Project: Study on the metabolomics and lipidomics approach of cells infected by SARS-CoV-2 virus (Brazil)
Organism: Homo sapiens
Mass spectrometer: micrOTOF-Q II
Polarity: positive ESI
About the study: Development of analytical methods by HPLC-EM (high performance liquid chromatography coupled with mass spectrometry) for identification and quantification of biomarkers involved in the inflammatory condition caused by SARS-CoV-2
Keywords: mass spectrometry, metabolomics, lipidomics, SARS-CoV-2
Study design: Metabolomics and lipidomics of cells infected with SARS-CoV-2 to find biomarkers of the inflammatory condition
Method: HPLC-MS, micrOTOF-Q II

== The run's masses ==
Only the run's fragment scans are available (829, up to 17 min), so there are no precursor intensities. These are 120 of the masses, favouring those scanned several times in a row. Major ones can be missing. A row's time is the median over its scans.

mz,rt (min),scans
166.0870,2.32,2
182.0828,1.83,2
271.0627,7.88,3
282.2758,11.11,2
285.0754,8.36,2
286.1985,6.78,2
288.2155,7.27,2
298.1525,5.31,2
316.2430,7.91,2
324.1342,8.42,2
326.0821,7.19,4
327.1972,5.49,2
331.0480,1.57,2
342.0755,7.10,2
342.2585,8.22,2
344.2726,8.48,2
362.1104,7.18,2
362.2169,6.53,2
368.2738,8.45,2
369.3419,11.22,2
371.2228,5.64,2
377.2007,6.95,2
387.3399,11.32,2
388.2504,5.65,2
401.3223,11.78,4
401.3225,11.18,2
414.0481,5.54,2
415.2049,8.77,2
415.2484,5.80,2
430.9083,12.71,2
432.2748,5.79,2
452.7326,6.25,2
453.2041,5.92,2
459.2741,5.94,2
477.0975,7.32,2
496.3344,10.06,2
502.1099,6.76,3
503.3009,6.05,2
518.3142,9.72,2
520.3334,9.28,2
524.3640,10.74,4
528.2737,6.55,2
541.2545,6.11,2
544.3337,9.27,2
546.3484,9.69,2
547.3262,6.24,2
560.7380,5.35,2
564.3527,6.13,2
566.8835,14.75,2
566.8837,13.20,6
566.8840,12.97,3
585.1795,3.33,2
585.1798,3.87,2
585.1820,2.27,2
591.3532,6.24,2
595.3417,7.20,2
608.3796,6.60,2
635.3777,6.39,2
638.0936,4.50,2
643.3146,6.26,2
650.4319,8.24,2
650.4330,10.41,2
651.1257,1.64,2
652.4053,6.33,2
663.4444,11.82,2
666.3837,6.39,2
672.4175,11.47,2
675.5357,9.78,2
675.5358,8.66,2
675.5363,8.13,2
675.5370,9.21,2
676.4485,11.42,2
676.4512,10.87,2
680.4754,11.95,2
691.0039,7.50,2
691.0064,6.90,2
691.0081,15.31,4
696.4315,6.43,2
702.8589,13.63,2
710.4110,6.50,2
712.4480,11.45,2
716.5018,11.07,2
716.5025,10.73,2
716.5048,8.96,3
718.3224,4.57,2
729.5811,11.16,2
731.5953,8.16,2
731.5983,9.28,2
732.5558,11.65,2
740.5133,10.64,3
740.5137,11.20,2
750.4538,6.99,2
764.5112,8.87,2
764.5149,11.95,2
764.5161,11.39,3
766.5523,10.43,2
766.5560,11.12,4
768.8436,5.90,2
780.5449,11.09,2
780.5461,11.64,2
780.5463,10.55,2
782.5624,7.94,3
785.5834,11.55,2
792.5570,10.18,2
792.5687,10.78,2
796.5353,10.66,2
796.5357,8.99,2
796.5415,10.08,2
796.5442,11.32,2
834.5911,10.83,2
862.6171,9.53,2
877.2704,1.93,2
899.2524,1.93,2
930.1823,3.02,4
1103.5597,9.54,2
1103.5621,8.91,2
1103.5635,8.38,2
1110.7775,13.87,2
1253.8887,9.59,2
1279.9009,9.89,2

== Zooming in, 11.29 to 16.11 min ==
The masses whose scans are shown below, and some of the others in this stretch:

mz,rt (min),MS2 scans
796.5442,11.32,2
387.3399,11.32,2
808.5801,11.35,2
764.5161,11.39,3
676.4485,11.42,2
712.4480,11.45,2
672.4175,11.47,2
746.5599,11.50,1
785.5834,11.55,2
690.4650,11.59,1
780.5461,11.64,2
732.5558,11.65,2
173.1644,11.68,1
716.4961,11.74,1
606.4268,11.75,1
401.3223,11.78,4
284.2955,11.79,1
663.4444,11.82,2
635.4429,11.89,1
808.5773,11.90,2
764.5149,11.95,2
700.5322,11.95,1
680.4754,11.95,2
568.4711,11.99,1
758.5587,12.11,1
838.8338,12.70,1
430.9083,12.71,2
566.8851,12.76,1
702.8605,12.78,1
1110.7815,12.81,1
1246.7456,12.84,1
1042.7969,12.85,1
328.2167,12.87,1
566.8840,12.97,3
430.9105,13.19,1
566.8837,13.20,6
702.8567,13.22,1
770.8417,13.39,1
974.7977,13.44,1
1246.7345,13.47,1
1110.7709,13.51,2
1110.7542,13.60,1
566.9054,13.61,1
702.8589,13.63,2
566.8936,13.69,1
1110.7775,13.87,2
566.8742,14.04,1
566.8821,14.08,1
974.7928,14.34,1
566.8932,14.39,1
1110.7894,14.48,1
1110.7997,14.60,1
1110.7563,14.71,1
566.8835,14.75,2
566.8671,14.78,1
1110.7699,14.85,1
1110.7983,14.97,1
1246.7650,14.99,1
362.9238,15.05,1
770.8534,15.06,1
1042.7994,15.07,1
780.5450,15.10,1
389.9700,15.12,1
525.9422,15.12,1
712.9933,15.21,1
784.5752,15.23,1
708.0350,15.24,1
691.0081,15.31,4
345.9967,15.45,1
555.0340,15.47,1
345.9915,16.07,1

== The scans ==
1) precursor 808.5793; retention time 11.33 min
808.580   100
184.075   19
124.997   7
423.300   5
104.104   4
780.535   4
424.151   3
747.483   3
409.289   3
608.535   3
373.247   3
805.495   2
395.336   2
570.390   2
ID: Likely formula C46H82NO8P ([M+H]+, ion C46H83NO8P+). Estimated probability 0.74.
Peak assignments: 808.580 C46H83NO8P+ precursor | 570.390 C31H57NO6P+ | 409.289 C31H37+ | 373.247 C20H38O4P+ | 184.075 C12H10NO+

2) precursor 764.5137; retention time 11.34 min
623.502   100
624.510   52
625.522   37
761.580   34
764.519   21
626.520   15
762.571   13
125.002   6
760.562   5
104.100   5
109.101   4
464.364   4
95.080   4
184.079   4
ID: Level 3: PE 38:6 | C43H74NO8P | [M+H]+.
Peak assignments: 764.519 C43H75NO8P+ precursor | 624.510 C37H71NO4P+ | 623.502 C41H67O4+ | 109.101 C8H13+

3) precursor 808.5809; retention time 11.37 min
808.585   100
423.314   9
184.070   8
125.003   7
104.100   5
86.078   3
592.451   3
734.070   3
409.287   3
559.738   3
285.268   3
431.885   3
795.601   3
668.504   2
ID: Likely formula C46H82NO8P ([M+H]+, ion C46H83NO8P+).

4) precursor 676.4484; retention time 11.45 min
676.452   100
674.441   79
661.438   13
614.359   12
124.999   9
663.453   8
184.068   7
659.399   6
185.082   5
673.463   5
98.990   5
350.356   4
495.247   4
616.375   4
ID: Ion formula probably C35H67NO9P+.

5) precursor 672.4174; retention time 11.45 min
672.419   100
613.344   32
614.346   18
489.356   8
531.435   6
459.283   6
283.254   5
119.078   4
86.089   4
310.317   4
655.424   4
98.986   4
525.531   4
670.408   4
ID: Likely the lipid PC 25:1;O (C33H64NO9P, [M+Na]+). Estimated probability 0.84.
Peak assignments: 672.419 C33H64NNaO9P+ precursor | 613.344 C30H55NaO9P+ loss of C3H9N | 531.435 C32H60NaO4+

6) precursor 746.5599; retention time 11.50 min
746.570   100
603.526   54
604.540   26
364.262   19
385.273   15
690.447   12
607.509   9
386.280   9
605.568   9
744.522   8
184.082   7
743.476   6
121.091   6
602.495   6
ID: Ion formula probably C41H81NO8P+. Estimated probability 0.64.
Peak assignments: 746.570 C41H81NO8P+ precursor | 604.540 C35H75NO4P+ | 385.273 C25H37O3+ | 364.262 C25H34NO+

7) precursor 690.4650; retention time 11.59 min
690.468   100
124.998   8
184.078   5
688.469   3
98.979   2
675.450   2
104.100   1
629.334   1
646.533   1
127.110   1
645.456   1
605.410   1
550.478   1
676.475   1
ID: Ion formula probably C36H69NO9P+.

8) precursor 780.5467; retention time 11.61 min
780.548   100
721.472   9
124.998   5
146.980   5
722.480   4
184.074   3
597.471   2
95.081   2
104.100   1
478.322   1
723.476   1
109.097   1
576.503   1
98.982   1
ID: Likely the lipid PC O-36:6;O (C44H78NO8P, [M+H]+). Estimated probability 0.74.
Peak assignments: 780.548 C44H79NO8P+ precursor | 722.480 C41H71O8P+• | 721.472 C41H70O8P+ loss of C3H9N | 124.998 C2H6O4P+

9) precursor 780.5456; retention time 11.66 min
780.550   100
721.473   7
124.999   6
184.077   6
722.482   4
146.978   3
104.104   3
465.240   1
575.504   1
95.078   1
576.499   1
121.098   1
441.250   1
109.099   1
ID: Likely the lipid PC 36:5 (C44H78NO8P, [M+H]+). Estimated probability 0.74.
Peak assignments: 780.550 C44H79NO8P+ precursor | 722.482 C41H71O8P+• | 721.473 C41H70O8P+ loss of C3H9N | 465.240 C25H38O6P+ | 124.999 C2H6O4P+

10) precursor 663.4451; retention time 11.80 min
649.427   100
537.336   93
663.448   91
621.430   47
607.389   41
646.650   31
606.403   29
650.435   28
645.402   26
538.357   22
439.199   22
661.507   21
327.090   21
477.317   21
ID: Ion formula probably C42H64O4P+. This scan alone may not settle the call. Some main peaks are unassigned, so the spectrum may be mixed.

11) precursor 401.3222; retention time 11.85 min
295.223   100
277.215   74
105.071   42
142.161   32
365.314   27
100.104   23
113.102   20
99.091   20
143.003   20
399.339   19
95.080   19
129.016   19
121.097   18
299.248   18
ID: Fragments with one fitting formula: 99.091 C5H11N2+.

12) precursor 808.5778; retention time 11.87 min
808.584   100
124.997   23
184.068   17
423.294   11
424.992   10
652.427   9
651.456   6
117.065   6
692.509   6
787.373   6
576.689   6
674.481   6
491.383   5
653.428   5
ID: Ion formula probably C46H83NO8P+.

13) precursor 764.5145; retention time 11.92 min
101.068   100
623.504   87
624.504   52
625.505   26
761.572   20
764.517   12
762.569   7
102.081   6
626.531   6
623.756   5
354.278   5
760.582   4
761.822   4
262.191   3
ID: Lipid: PE 38:6 (C43H74NO8P, [M+H]+).
Peak assignments: 764.517 C43H75NO8P+ precursor | 623.504 C41H67O4+ | 354.278 C24H36NO+

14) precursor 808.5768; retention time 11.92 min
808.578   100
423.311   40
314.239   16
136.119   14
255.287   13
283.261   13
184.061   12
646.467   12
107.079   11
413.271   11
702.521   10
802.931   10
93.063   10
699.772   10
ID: Ion formula probably C46H83NO8P+. This scan alone may not settle the call.

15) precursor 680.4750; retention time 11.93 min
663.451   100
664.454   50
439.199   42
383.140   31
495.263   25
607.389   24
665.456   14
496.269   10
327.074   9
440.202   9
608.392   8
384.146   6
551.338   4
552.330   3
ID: [M+NH4]+ of C42H63O4P, probably Tris(2,4-di-tert-butylphenyl)phosphate, CC(C)(C)c1ccc(OP(=O)(Oc2ccc(C(C)(C)C)cc2C(C)(C)C)Oc2ccc(C(C)(C)C)cc2C(C)(C)C)c(C(C)(C)C)c1. Estimated probability 0.74.
Peak assignments: 663.451 C42H64O4P+ loss of NH3 | 607.389 C38H56O4P+ loss of C4H11N | 495.263 C30H40O4P+ | 439.199 C26H32O4P+ | 383.140 C22H24O4P+ | 327.074 C18H16O4P+
Candidates for C42H63O4P [M+NH4]+, with the chance of each: 0.74 Tris(2,4-di-tert-butylphenyl)phosphate, CC(C)(C)c1ccc(OP(=O)(Oc2ccc(C(C)(C)C)cc2C(C)(C)C)Oc2ccc(C(C)(C)C)cc2C(C)(C)C)c(C(C)(C)C)c1 | 0.26 none of these

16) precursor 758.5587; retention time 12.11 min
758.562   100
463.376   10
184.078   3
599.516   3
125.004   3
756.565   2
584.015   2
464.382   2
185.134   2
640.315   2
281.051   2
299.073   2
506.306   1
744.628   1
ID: Ion formula probably C42H81NO8P+. This scan alone may not settle the call.

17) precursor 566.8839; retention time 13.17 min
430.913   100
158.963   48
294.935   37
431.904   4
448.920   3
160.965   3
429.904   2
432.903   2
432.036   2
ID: Likely salt cluster ion. Estimated probability 0.80.

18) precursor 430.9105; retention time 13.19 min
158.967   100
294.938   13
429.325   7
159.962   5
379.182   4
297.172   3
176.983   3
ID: Likely salt cluster ion. Estimated probability 0.80.

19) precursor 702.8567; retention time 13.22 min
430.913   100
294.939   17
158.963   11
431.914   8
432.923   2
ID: Reads as salt cluster ion (C10H10O20Na11+). Estimated probability 0.60.

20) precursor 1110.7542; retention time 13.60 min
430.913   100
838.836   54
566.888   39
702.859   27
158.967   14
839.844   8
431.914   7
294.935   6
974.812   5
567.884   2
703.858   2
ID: Reads as salt cluster ion (C13H15N2O33Na15K+). Estimated probability 0.58.

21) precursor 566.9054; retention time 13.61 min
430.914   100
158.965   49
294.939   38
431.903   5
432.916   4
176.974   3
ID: Likely inorganic or metal-containing ion. Estimated probability 0.80.

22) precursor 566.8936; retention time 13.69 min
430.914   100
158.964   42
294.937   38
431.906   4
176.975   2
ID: Likely inorganic or metal-containing ion. Estimated probability 0.80.

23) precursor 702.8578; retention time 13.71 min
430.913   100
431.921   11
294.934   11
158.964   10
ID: Reads as salt cluster ion (C10H10O20Na11+). Estimated probability 0.60.

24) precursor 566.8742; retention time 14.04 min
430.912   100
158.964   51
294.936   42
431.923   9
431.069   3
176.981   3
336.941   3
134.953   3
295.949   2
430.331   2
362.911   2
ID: Likely inorganic or metal-containing ion. Estimated probability 0.80.

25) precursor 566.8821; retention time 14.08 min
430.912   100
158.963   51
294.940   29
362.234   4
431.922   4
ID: Likely inorganic or metal-containing ion. Estimated probability 0.80.

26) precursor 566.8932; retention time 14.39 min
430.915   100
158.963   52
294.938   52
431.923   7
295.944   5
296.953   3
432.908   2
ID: Likely salt cluster ion. Estimated probability 0.80.

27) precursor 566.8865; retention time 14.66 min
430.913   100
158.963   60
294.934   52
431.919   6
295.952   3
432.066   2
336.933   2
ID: Likely salt cluster ion. Estimated probability 0.80.

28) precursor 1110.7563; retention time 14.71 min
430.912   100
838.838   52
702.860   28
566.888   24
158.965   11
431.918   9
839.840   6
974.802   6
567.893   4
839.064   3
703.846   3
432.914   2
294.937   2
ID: Reads as salt cluster ion (C13H15N2O33Na15K+). Estimated probability 0.58.

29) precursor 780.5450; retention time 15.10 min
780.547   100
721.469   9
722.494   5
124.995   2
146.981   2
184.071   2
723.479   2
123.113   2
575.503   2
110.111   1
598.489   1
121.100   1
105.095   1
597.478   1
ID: Likely the lipid PC 34:2 (C42H80NO8P, [M+Na]+). Estimated probability 0.74.
Peak assignments: 780.547 C42H80NNaO8P+ precursor | 723.479 C38H71NNaO8P+• | 721.469 C39H71NaO8P+ loss of C3H9N | 146.981 C2H5NaO4P+ | 121.100 C9H13+

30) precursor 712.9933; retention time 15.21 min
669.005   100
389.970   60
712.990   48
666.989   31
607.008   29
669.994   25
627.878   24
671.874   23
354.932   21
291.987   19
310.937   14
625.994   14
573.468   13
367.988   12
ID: Precursor loses CO2 to 669.005, CH2O2 to 666.989.

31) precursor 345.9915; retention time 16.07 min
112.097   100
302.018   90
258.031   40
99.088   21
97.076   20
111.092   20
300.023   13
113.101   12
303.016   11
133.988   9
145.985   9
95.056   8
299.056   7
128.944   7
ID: Fragments with one fitting formula: 111.092 C6H11N2+, 97.076 C5H9N2+.

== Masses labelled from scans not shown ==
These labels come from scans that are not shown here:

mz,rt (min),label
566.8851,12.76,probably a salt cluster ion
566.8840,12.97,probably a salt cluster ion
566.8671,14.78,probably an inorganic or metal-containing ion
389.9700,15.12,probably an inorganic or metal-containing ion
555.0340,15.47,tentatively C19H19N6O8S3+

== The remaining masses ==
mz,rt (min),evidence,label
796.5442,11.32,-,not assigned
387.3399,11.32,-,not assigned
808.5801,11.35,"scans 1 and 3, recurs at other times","probably C46H82NO8P [M+H]+ (perhaps background, or a peak's tail)"
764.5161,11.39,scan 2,"PE 38:6, C43H74NO8P [M+H]+"
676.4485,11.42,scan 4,tentatively C35H67NO9P+
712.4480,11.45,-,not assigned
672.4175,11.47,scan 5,"likely PC 25:1;O, C33H64NO9P [M+Na]+"
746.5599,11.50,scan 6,tentatively C41H81NO8P+
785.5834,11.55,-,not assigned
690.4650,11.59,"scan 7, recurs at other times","tentatively C36H69NO9P+ (perhaps background, or a peak's tail)"
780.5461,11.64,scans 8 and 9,"likely PC O-36:6;O, C44H78NO8P [M+H]+"
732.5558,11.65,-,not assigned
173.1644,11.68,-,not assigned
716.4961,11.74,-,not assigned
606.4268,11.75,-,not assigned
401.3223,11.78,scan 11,not assigned
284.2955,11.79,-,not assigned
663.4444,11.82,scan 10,tentatively C42H64O4P+ (the spectrum may be mixed)
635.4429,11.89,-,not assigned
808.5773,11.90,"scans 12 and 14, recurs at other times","tentatively C46H83NO8P+ (perhaps background, or a peak's tail)"
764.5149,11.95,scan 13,"PE 38:6, C43H74NO8P [M+H]+"
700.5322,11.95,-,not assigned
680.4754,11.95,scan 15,"likely Tris(2,4-di-tert-butylphenyl)phosphate, C42H63O4P [M+NH4]+, usually a lab contaminant"
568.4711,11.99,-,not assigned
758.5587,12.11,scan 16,tentatively C42H81NO8P+
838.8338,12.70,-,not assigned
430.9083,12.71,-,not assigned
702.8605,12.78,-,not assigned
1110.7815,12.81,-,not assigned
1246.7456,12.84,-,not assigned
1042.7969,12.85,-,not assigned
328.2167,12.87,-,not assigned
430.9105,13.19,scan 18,probably a salt cluster ion
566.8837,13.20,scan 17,probably a salt cluster ion
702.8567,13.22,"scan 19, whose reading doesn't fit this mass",not assigned
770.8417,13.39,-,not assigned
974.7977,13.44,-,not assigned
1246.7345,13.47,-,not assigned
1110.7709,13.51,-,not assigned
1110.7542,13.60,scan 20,probably a salt cluster ion
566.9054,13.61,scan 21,probably an inorganic or metal-containing ion
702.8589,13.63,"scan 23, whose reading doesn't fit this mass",not assigned
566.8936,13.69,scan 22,probably an inorganic or metal-containing ion
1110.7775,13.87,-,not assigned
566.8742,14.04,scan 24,probably an inorganic or metal-containing ion
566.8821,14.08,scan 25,probably an inorganic or metal-containing ion
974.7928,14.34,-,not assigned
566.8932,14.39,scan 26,probably a salt cluster ion
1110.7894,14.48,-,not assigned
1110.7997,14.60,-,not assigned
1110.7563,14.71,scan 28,probably a salt cluster ion
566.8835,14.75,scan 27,probably a salt cluster ion
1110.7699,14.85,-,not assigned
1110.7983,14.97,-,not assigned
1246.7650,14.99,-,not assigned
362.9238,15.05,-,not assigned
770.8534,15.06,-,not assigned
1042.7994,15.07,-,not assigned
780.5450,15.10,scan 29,"likely PC 34:2, C42H80NO8P [M+Na]+"
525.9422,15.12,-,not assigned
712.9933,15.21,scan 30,not assigned
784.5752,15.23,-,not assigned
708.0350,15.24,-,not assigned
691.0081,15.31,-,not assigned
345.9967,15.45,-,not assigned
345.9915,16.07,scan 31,not assigned